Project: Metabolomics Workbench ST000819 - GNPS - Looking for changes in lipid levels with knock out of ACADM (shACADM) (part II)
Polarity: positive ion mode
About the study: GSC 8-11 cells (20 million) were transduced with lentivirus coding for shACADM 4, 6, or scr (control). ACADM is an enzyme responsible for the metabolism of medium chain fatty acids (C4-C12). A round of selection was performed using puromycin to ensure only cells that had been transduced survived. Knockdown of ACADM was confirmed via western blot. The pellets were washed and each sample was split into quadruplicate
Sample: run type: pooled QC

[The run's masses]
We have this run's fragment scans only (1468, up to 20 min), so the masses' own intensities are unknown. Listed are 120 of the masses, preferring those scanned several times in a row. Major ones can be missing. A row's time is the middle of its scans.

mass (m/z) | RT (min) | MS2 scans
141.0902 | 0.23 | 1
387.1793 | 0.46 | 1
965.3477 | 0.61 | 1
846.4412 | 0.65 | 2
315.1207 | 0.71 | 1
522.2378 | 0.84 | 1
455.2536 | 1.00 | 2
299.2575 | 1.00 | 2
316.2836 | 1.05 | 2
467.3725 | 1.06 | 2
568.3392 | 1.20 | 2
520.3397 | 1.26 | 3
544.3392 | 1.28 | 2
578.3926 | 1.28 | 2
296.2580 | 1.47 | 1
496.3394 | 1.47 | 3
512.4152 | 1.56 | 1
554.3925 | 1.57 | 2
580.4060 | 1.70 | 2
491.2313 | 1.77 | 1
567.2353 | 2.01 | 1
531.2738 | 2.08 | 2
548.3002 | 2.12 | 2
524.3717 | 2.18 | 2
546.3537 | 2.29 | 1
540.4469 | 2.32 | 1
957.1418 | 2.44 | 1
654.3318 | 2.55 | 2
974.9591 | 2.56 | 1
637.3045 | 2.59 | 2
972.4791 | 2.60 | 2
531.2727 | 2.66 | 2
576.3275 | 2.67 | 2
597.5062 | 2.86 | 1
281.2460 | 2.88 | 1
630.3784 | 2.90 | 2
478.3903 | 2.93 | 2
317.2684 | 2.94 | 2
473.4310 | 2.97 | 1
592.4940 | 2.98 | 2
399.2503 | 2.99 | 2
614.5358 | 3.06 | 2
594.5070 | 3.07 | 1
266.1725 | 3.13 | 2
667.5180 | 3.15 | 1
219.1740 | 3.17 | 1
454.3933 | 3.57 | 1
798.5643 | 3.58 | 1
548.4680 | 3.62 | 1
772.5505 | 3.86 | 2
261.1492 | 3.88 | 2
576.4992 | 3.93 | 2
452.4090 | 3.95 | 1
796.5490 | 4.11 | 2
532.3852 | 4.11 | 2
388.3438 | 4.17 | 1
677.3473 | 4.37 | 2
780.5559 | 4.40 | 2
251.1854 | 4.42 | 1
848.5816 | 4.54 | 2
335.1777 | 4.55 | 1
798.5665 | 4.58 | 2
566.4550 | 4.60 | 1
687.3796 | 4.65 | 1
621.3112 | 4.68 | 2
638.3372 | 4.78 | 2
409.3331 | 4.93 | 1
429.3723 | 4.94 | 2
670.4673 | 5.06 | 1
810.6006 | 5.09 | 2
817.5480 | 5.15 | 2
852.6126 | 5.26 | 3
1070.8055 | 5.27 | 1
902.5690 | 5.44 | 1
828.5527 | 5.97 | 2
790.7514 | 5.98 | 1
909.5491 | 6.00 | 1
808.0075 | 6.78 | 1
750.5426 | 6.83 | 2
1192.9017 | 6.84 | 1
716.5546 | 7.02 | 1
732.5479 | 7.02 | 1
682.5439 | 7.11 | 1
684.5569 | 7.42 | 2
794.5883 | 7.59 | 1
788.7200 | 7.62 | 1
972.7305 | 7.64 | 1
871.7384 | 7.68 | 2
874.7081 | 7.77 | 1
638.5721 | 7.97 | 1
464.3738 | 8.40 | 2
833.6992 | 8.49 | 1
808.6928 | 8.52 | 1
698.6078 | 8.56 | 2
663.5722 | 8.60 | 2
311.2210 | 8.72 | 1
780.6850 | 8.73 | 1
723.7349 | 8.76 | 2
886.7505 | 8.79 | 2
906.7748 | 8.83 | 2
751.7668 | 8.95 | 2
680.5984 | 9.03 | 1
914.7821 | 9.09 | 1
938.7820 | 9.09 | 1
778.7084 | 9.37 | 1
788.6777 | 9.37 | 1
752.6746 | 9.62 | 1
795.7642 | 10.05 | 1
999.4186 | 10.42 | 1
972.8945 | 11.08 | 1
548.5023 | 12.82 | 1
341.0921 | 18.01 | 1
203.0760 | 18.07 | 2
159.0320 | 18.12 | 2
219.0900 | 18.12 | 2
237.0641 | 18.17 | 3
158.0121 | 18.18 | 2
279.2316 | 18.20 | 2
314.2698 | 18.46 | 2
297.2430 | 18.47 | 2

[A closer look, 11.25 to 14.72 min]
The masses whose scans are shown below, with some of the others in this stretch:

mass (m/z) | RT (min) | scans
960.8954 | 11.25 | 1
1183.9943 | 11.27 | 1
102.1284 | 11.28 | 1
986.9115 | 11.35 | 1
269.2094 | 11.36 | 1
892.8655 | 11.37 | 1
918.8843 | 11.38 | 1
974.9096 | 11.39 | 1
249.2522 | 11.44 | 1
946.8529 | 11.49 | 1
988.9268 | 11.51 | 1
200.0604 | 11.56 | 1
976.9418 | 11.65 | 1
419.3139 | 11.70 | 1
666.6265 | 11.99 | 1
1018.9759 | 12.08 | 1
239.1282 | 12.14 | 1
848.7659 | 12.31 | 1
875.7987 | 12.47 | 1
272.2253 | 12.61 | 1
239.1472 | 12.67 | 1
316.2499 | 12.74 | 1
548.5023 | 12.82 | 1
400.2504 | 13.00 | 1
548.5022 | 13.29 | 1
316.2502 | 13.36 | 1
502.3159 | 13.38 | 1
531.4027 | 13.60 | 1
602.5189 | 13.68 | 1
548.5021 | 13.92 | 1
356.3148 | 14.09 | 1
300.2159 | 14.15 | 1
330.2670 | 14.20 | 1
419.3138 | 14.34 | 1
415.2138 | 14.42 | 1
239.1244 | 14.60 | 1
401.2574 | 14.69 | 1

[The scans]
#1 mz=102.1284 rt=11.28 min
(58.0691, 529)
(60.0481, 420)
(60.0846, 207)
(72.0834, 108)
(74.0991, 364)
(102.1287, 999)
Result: Ion formula probably C6H16N+. Much of the strong signal is not assigned to this ion.

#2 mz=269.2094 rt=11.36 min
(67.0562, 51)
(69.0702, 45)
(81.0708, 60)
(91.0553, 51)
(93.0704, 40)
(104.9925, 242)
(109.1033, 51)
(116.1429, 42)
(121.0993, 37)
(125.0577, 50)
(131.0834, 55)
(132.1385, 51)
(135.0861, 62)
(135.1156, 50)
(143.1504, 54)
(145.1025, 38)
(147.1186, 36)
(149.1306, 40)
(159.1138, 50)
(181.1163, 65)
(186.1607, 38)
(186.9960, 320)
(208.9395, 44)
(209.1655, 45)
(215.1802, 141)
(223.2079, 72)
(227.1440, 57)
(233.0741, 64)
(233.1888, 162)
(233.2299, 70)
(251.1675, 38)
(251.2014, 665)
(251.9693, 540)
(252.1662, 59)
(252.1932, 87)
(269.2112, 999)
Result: Neutral losses: 2 H2O to 233.1888. By mass alone: 132.1385 C7H18NO+, 116.1429 C7H18N+, 69.0702 C5H9+.

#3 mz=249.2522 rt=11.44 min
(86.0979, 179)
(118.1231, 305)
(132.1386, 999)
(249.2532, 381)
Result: By mass alone: 132.1386 C7H18NO+, 118.1231 C6H16NO+.

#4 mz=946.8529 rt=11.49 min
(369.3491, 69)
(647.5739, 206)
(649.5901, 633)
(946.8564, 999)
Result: Ion formula probably C63H112NO4+. Estimated probability 0.64.
Ranked candidates for C63H108O4 [M+NH4]+:
- 20% CCCCCC=CCC=CCCCCCCCC(=O)OC(CC=CCCCCCCCC(=O)OC1CCC2(C)C(=CCC3C2CCC2(C)C(C(C)CCCC(C)C)CCC32)C1)CCCCCC (in silico)
- 80% none of these
Fragment ions:
- 946.8564 C63H112NO4+ (precursor)
- 649.5901 C45H77O2+

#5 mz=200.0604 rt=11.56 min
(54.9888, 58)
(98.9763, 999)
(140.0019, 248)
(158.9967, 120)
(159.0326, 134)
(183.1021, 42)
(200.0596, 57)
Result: Likely calcium adduct ion: CaC7H14NO3+. Estimated probability 0.58.

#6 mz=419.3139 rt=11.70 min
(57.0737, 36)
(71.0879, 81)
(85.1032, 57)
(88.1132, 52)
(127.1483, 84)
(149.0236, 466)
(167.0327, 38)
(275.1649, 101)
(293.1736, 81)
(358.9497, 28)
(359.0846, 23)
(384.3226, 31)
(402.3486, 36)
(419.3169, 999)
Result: By mass alone: 127.1483 C9H19+, 88.1132 C5H14N+.

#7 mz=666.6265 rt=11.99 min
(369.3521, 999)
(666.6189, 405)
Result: Formula candidates: C44H80N3O+ 0.39.

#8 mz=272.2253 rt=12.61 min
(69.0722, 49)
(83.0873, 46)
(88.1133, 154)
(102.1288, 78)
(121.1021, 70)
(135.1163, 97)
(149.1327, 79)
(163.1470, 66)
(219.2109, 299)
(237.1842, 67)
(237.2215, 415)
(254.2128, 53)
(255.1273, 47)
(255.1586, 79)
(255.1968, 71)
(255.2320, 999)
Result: Not annotated.

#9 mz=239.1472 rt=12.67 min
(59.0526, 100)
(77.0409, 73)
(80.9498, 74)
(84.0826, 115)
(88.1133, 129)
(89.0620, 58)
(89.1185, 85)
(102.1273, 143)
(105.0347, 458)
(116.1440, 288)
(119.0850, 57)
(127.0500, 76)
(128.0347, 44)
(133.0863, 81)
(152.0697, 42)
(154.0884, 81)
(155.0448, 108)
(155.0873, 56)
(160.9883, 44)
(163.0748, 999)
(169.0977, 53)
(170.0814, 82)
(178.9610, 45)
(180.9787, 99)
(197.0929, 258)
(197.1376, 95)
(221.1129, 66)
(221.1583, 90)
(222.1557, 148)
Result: By mass alone: 119.0850 C9H11+, 116.1440 C7H18N+, 102.1273 C6H16N+, 88.1133 C5H14N+.

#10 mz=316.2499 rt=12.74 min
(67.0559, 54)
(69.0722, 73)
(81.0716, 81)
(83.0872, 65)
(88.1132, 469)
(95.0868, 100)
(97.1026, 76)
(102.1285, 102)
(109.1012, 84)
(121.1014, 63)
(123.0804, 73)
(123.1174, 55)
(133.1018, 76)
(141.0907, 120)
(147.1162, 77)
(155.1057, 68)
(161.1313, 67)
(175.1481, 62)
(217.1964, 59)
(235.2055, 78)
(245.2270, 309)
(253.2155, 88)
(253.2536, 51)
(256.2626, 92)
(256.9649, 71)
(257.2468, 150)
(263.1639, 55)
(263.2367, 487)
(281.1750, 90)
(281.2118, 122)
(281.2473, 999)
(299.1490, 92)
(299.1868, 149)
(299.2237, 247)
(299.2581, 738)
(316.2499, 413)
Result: Ion formula probably C17H34NO4+.

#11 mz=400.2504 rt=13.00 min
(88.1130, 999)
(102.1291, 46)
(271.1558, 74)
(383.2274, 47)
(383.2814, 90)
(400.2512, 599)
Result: Formula candidates: C21H38NO4S+ 0.25. By mass alone: 88.1130 C5H14N+.

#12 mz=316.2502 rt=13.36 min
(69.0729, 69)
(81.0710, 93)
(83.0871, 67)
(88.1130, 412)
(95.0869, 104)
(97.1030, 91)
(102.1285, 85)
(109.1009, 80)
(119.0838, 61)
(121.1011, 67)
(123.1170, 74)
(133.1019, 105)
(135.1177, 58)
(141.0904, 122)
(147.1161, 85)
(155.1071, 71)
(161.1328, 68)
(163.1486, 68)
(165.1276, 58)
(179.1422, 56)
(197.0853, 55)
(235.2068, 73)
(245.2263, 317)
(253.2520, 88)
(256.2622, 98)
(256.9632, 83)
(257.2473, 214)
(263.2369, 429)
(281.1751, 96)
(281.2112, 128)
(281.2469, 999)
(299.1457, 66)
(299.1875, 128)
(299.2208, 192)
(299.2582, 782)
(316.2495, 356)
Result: Ion formula probably C17H34NO4+.

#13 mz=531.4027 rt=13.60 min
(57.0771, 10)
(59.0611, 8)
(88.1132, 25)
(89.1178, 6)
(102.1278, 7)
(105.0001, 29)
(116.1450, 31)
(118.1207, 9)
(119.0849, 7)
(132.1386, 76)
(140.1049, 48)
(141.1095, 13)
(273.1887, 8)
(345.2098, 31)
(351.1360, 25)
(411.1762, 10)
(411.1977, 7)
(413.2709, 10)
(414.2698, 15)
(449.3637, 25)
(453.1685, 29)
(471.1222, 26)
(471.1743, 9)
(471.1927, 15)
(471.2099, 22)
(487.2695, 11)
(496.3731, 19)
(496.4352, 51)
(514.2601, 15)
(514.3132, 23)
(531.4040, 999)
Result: By mass alone: 132.1386 C7H18NO+, 102.1278 C6H16N+, 88.1132 C5H14N+, 59.0611 C2H7N2+.

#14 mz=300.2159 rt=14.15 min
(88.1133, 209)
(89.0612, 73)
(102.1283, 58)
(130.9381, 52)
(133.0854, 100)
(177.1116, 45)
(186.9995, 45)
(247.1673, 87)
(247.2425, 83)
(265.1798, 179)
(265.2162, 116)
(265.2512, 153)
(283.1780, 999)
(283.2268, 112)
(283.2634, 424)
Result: Neutral losses: H2O + NH3 to 265.1798. By mass alone: 102.1283 C6H16N+, 88.1133 C5H14N+.

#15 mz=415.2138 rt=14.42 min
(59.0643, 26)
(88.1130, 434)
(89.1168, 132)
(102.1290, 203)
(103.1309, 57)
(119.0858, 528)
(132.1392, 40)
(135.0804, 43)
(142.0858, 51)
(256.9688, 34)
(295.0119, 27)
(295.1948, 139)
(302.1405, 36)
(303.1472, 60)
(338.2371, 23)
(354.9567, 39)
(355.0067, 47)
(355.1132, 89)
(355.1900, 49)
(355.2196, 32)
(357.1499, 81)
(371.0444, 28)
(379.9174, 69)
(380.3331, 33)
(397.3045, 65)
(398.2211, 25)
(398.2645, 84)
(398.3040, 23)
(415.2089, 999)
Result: By mass alone: 132.1392 C7H18NO+, 119.0858 C9H11+, 102.1290 C6H16N+, 88.1130 C5H14N+.

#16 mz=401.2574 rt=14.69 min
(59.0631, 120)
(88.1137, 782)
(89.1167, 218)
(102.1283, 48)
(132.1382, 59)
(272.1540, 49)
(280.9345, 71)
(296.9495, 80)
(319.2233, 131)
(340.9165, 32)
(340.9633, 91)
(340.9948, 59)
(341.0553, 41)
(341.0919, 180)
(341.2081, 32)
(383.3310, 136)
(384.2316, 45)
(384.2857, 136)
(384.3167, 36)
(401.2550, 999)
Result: By mass alone: 132.1382 C7H18NO+, 102.1283 C6H16N+.

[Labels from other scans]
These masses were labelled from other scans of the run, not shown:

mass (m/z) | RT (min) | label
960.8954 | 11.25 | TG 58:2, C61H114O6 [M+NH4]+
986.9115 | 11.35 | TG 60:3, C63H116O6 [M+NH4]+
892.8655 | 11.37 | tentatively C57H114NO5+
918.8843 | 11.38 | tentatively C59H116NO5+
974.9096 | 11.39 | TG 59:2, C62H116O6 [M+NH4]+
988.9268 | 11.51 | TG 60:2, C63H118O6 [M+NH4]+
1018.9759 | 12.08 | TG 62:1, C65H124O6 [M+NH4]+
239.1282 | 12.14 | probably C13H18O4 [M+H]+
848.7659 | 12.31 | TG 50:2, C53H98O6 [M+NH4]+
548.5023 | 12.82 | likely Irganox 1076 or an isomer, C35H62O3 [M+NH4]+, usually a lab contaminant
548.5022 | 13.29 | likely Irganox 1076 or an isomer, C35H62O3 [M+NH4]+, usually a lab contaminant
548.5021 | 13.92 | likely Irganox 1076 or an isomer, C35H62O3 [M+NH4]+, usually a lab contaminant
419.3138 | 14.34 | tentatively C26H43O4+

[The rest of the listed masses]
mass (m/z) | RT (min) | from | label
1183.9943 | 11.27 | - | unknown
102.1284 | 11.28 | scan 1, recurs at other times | tentatively C6H16N+ (the spectrum may be mixed) (perhaps background, or a peak's tail)
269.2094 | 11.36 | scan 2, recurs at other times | unknown (perhaps background, or a peak's tail)
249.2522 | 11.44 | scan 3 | unknown
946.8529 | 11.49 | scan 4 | tentatively C63H112NO4+
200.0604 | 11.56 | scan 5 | probably a calcium adduct ion
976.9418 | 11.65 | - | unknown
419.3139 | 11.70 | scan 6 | unknown
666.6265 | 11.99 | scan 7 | unknown
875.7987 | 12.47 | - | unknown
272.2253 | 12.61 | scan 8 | unknown
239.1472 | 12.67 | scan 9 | unknown
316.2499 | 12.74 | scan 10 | tentatively C17H34NO4+
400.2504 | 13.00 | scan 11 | unknown
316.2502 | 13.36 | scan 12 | tentatively C17H34NO4+
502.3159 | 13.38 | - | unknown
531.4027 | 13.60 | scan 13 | unknown
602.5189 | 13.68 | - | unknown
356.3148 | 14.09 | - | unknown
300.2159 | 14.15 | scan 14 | unknown
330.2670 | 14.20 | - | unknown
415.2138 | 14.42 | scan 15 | unknown
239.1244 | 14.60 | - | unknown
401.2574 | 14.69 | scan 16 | unknown